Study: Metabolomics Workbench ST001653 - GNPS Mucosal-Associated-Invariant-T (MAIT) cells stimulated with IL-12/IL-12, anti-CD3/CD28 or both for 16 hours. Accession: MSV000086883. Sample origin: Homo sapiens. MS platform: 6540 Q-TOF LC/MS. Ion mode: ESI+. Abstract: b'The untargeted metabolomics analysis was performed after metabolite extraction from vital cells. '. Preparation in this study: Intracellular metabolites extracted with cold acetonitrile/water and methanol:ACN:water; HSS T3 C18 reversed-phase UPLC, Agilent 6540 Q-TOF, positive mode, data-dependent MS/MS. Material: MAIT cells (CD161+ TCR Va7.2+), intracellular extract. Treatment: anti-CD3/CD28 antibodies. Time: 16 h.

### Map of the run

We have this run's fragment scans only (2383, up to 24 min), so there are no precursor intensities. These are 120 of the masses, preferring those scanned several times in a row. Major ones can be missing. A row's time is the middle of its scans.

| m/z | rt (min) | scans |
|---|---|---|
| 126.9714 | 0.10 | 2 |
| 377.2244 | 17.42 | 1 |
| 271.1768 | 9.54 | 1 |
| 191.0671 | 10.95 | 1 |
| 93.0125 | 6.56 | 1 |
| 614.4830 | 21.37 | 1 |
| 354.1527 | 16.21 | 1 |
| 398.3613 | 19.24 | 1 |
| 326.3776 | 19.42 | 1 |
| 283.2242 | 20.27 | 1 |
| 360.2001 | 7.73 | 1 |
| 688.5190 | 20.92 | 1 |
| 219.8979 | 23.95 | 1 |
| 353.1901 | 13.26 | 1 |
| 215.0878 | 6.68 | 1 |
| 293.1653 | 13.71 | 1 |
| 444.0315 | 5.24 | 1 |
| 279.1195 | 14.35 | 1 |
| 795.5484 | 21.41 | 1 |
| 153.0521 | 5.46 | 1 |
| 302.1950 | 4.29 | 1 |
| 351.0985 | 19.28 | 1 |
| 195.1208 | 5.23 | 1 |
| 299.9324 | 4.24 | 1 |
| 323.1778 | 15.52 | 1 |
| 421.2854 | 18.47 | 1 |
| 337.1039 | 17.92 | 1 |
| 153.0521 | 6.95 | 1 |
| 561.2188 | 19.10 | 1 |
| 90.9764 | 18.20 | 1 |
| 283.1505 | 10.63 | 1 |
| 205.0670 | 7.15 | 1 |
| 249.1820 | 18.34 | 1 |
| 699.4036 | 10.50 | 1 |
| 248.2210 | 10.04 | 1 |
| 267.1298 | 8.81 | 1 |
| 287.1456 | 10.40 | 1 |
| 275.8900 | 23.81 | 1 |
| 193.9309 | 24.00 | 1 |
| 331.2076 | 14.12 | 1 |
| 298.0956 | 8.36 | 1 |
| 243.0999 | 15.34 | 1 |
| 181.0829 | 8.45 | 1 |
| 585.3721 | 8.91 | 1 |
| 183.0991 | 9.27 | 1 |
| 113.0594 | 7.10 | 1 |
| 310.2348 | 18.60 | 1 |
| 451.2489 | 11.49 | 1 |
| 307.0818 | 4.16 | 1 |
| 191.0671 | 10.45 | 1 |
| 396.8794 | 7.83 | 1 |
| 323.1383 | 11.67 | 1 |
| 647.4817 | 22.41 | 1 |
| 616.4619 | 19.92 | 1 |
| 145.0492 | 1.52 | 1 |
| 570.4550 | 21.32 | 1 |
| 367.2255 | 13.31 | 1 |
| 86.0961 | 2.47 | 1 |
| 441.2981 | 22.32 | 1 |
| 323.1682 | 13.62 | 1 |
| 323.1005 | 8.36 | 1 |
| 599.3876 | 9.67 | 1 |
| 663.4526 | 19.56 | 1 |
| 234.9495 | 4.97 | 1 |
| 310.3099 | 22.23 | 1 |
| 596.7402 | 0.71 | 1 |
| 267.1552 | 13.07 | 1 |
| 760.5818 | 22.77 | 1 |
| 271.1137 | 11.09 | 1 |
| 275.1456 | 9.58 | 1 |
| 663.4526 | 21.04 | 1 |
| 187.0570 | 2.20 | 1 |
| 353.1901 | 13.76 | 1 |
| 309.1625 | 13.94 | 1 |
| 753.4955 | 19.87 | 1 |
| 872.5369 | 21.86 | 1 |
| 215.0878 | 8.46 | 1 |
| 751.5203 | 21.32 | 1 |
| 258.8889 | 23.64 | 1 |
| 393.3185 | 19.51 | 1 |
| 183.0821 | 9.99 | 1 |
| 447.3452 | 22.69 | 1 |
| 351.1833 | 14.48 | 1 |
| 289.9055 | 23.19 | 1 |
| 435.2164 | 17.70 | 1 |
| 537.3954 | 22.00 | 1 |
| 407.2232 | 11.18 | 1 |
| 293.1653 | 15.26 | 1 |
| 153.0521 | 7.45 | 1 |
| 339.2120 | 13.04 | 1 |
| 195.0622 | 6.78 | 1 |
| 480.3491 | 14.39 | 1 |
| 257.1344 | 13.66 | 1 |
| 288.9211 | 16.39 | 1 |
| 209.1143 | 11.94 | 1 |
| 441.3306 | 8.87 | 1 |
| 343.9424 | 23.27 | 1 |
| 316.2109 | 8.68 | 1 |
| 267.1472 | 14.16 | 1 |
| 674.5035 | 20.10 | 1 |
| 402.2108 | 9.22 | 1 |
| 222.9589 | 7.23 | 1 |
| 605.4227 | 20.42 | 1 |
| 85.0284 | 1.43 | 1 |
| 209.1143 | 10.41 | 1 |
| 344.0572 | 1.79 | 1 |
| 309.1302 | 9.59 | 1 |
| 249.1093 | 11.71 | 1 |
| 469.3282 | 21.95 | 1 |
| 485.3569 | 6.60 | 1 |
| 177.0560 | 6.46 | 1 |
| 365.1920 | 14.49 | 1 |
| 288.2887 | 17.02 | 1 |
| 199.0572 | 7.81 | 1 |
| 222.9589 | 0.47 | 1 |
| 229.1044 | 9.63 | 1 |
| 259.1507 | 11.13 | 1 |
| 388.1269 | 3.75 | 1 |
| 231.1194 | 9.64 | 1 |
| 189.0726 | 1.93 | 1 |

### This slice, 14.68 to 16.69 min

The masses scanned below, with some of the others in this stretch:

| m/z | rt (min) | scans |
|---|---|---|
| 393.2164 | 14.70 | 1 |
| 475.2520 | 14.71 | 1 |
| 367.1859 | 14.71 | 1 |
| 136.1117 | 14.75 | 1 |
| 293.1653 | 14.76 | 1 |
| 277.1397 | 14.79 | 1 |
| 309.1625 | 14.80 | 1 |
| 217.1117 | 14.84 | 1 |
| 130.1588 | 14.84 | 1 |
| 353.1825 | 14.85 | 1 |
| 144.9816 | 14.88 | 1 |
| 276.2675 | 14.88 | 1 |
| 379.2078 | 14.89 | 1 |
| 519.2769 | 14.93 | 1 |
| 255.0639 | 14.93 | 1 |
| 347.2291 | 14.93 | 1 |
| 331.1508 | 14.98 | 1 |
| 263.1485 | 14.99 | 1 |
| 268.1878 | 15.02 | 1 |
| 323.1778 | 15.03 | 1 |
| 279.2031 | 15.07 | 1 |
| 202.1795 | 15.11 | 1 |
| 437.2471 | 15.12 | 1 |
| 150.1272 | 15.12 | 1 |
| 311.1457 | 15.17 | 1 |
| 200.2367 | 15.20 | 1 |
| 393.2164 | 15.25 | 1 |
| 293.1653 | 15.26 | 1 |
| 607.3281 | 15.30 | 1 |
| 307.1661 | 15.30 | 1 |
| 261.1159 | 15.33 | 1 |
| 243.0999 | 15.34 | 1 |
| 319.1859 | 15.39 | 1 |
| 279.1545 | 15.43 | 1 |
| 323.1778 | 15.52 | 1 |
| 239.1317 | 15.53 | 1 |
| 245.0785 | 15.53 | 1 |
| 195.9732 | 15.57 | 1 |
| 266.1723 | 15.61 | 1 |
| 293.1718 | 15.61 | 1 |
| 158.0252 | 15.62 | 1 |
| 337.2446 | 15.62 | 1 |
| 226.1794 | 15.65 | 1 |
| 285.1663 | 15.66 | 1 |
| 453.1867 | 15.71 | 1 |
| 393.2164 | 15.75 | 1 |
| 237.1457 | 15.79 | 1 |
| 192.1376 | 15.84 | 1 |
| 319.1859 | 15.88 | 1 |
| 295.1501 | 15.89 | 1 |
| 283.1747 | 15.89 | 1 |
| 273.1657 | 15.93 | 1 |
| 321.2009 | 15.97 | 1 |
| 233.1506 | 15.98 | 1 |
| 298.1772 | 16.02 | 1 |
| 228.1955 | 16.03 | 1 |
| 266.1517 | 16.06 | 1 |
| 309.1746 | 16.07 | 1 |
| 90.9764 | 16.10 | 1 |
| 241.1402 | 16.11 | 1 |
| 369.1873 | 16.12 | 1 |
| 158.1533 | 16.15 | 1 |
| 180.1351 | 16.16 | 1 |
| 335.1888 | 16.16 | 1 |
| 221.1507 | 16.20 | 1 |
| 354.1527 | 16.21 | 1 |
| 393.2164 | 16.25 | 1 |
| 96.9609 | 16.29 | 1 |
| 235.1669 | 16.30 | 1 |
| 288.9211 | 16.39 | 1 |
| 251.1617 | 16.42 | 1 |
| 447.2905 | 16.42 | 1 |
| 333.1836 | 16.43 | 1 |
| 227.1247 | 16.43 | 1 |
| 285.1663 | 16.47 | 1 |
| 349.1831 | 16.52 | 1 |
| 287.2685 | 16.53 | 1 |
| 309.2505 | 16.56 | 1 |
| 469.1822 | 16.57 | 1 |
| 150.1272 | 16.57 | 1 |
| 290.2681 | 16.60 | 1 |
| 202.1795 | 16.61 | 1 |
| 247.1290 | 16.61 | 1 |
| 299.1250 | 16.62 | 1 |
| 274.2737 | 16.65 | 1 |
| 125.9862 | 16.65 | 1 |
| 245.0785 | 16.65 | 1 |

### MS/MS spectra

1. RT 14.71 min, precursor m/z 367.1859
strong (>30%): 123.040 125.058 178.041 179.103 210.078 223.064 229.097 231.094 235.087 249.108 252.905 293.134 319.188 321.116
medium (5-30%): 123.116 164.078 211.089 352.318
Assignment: Formula: undetermined. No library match.

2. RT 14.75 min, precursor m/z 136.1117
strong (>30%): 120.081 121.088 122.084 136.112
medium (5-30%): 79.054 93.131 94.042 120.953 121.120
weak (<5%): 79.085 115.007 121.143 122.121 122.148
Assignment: The ion is C9H14N+. A better scan would help confirm this.

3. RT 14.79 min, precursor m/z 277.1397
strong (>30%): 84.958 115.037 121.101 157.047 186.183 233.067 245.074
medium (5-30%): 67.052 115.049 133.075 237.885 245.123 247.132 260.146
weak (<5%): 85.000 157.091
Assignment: Formula: undetermined. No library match.

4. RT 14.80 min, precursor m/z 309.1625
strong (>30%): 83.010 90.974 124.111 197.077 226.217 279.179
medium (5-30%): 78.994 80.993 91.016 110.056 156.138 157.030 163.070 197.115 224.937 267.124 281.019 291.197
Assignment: Formula: undetermined. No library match.

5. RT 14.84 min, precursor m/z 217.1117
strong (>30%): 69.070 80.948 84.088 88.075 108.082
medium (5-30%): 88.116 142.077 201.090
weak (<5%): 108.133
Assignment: Formula: undetermined. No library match.

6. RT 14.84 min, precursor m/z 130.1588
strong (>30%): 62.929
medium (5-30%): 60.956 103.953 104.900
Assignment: Best ion formula, uncertain: C8H20N+. Some main peaks are unassigned, so the spectrum may be mixed.

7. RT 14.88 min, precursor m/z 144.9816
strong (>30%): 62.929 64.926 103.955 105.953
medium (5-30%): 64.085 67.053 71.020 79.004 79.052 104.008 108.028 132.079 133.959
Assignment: Reads as inorganic or metal-containing ion.

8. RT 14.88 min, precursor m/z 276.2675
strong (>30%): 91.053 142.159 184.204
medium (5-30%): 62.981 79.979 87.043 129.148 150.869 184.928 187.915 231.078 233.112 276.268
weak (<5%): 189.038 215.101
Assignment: The ion is C19H34N+. A better scan would help confirm this.
Peaks:
- 142.159 C9H20N+
- 184.204 C12H26N+ (loss of C7H8)
- 276.268 C19H34N+ (precursor)

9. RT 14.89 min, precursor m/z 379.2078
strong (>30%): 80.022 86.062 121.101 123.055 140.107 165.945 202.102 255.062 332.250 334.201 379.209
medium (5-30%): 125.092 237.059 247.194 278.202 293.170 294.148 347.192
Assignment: Formula: undetermined. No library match.

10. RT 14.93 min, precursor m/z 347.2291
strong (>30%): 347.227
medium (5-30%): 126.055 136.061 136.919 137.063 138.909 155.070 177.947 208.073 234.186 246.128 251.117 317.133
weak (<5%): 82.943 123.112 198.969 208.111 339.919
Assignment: Formula: undetermined. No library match.

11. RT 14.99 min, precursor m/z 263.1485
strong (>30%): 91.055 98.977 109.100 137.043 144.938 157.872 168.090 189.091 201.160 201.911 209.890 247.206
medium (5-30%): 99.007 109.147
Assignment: Formula: undetermined. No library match.

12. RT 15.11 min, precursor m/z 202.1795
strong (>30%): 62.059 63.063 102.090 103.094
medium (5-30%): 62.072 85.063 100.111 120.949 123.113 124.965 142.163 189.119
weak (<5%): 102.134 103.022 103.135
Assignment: The ion is C11H24NO2+. A better scan would help confirm this. Some main peaks are unassigned, so the spectrum may be mixed.

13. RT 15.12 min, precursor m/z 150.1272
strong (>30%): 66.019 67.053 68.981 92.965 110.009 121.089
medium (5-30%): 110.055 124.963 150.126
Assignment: Best ion formula, uncertain: C10H16N+. Some main peaks are unassigned, so the spectrum may be mixed.

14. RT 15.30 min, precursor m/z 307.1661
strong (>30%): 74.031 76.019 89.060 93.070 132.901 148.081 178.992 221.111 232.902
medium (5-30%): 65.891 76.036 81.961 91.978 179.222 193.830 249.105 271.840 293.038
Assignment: Formula: undetermined. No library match.

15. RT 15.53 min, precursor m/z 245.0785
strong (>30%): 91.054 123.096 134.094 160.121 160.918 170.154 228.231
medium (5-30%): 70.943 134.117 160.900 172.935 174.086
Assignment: Formula: undetermined. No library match.

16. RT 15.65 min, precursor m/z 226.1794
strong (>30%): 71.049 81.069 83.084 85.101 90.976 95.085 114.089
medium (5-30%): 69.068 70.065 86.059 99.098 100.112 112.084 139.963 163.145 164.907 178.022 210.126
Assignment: Ion C13H24NO2+, likely [M+H]+ of C13H23NO2; structure open. Some main peaks are unassigned, so the spectrum may be mixed.

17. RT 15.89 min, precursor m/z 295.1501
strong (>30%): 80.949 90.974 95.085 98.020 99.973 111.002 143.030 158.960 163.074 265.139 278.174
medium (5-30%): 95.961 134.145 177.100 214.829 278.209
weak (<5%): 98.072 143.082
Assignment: Precursor loses CH2O to 265.139. Formula: undetermined. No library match.

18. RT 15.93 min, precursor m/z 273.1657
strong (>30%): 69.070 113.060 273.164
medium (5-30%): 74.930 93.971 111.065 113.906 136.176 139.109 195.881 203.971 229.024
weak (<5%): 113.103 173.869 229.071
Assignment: Formula: undetermined. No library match.

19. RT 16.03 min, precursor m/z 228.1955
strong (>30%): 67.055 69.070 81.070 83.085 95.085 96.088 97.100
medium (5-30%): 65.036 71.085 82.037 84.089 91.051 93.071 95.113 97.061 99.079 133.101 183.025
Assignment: The ion is C13H26NO2+.
Peaks:
- 67.055 C5H7+
- 69.070 C5H9+
- 71.085 C5H11+
- 81.070 C6H9+
- 83.085 C6H11+
- 95.085 C7H11+
- 97.100 C7H13+
- 133.101 C10H13+

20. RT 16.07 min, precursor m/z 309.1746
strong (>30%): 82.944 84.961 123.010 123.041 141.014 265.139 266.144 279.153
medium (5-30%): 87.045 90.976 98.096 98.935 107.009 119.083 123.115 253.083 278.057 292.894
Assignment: Formula: undetermined. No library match.

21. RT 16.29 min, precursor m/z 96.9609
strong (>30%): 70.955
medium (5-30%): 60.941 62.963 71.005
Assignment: Reads as inorganic or metal-containing ion.

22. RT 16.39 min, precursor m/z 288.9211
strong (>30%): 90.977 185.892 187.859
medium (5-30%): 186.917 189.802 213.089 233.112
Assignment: Reads as inorganic or metal-containing ion.

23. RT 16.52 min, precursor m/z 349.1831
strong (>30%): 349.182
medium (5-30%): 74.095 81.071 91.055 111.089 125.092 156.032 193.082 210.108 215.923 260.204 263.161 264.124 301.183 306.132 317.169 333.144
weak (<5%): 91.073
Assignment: Best ion formula, uncertain: C18H23F2N4O+.

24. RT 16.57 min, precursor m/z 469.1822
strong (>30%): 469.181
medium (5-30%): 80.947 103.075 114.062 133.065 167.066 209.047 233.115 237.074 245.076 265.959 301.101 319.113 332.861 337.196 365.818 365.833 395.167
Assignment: Best ion formula, uncertain: C24H30NaO8+.

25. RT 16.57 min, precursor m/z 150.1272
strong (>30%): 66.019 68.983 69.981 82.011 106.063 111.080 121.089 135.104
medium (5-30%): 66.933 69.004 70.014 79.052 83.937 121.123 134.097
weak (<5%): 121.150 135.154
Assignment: The ion is C10H16N+. Some main peaks are unassigned, so the spectrum may be mixed.

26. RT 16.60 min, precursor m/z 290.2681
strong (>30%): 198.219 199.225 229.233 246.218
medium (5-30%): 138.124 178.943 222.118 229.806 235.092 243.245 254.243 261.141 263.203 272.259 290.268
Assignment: Best ion formula, uncertain: C16H36NO3+. A better scan would help confirm this. Some main peaks are unassigned, so the spectrum may be mixed.

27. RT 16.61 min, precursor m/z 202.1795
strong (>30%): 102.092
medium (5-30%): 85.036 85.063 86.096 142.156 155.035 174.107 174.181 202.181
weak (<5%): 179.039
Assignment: Best ion formula, uncertain: C11H24NO2+.

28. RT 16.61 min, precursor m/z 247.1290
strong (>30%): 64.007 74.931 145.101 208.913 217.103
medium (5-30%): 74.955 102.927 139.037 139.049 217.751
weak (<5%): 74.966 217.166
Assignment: Formula: undetermined. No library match.

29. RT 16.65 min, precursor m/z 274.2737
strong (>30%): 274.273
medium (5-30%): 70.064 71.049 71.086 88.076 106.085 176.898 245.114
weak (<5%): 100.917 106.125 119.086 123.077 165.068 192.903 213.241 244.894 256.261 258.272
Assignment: Ion C16H36NO2+, likely [M+H]+ of C16H35NO2; structure open.
Candidates, with the chance of each:
- Lauryldiethanolamine, CCCCCCCCCCCCN(CCO)CCO as [M+H]+, p=0.43
- Palmitic acid, CCCCCCCCCCCCCCCC(=O)O as [M+NH4]+, p=0.14
- Methyl pentadecanoate, CCCCCCCCCCCCCCC(=O)OC as [M+NH4]+, p=0.05
- none of these, p=0.38
Peaks:
- 70.064 C4H8N+
- 71.049 C4H7O+
- 71.086 C5H11+
- 88.076 C4H10NO+
- 106.085 C4H12NO2+
- 256.261 C16H34NO+ (loss of H2O)
- 274.273 C16H36NO2+ (precursor)

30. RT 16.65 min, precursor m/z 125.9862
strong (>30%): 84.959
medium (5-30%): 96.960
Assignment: Reads as inorganic or metal-containing ion.

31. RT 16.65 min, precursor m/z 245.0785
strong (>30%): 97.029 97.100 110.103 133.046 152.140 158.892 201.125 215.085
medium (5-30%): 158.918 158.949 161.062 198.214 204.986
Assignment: Formula: undetermined. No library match.

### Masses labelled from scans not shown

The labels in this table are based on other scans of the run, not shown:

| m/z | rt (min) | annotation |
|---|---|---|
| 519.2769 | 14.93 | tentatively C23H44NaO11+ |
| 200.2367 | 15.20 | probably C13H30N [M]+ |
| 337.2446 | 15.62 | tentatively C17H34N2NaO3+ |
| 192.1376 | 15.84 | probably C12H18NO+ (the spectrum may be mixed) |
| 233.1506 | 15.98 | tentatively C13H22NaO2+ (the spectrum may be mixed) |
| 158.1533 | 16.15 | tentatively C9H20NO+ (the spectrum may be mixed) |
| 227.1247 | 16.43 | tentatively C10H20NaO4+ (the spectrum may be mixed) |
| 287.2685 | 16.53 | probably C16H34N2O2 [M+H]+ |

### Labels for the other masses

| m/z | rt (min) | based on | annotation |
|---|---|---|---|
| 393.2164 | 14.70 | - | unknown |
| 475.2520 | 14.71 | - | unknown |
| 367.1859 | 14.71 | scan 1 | unknown |
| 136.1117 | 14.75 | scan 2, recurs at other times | probably C9H14N+ (perhaps background, or a peak's tail) |
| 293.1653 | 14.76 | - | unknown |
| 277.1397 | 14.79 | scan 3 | unknown |
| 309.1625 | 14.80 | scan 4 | unknown |
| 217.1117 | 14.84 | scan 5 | unknown |
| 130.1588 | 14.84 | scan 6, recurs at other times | tentatively C8H20N+ (the spectrum may be mixed) (perhaps background, or a peak's tail) |
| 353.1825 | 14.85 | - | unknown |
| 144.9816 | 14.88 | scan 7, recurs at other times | probably an inorganic or metal-containing ion (perhaps background, or a peak's tail) |
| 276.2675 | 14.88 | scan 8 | probably C19H34N+ |
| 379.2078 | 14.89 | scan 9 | unknown |
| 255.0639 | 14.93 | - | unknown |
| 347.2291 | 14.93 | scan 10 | unknown |
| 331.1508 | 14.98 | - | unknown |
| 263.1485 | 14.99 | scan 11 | unknown |
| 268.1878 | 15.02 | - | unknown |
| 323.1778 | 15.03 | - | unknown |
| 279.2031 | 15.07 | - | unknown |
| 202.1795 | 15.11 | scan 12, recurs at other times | probably C11H24NO2+ (the spectrum may be mixed) (perhaps background, or a peak's tail) |
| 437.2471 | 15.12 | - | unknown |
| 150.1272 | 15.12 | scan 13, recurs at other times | tentatively C10H16N+ (the spectrum may be mixed) (perhaps background, or a peak's tail) |
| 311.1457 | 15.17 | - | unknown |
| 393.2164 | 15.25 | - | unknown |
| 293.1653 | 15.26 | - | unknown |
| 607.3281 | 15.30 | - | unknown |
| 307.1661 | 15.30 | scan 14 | unknown |
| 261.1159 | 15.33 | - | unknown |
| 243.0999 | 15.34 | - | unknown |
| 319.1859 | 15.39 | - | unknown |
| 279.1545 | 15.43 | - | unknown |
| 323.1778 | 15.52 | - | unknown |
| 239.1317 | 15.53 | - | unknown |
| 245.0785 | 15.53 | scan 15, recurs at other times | unknown (perhaps background, or a peak's tail) |
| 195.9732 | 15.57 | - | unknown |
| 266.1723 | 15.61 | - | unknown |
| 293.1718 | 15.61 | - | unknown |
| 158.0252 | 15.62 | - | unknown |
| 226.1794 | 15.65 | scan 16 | probably C13H23NO2 [M+H]+ (the spectrum may be mixed) |
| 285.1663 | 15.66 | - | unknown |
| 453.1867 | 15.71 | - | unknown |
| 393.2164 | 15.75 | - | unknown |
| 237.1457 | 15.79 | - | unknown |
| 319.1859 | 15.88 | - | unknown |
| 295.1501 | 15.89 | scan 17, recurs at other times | unknown (perhaps background, or a peak's tail) |
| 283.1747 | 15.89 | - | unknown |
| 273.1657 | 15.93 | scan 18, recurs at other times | unknown (perhaps background, or a peak's tail) |
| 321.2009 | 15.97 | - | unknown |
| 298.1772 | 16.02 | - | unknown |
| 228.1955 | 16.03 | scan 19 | C13H26NO2+ |
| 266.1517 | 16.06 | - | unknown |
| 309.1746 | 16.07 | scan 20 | unknown |
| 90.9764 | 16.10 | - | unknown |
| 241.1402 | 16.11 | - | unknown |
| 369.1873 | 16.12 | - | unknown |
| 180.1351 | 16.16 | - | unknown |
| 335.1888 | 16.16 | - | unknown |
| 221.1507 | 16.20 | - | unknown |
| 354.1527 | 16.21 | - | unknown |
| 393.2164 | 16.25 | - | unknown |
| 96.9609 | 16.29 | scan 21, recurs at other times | probably an inorganic or metal-containing ion (perhaps background, or a peak's tail) |
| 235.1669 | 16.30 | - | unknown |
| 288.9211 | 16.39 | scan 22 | probably an inorganic or metal-containing ion |
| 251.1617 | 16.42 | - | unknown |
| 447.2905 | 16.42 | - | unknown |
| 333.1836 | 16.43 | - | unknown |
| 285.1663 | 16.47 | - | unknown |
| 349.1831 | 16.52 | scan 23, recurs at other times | tentatively C18H23F2N4O+ (perhaps background, or a peak's tail) |
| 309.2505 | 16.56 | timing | probably [M+Na]+ of the molecule that gives 287.2685 (C16H34N2O2) |
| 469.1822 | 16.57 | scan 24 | tentatively C24H30NaO8+ |
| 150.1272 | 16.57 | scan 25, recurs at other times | probably C10H16N+ (the spectrum may be mixed) (perhaps background, or a peak's tail) |
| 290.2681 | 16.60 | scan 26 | tentatively C16H36NO3+ (the spectrum may be mixed) |
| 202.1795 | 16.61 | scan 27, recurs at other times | tentatively C11H24NO2+ (perhaps background, or a peak's tail) |
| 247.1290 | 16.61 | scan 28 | unknown |
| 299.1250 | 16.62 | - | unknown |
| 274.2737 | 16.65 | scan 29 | probably C16H35NO2 [M+H]+ |
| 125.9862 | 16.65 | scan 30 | probably an inorganic or metal-containing ion |
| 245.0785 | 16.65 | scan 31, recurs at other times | unknown (perhaps background, or a peak's tail) |

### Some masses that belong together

- At 16.53 min, 2 masses probably come from one molecule, C16H34N2O2: 287.2685 [M+H]+ and 309.2505 [M+Na]+.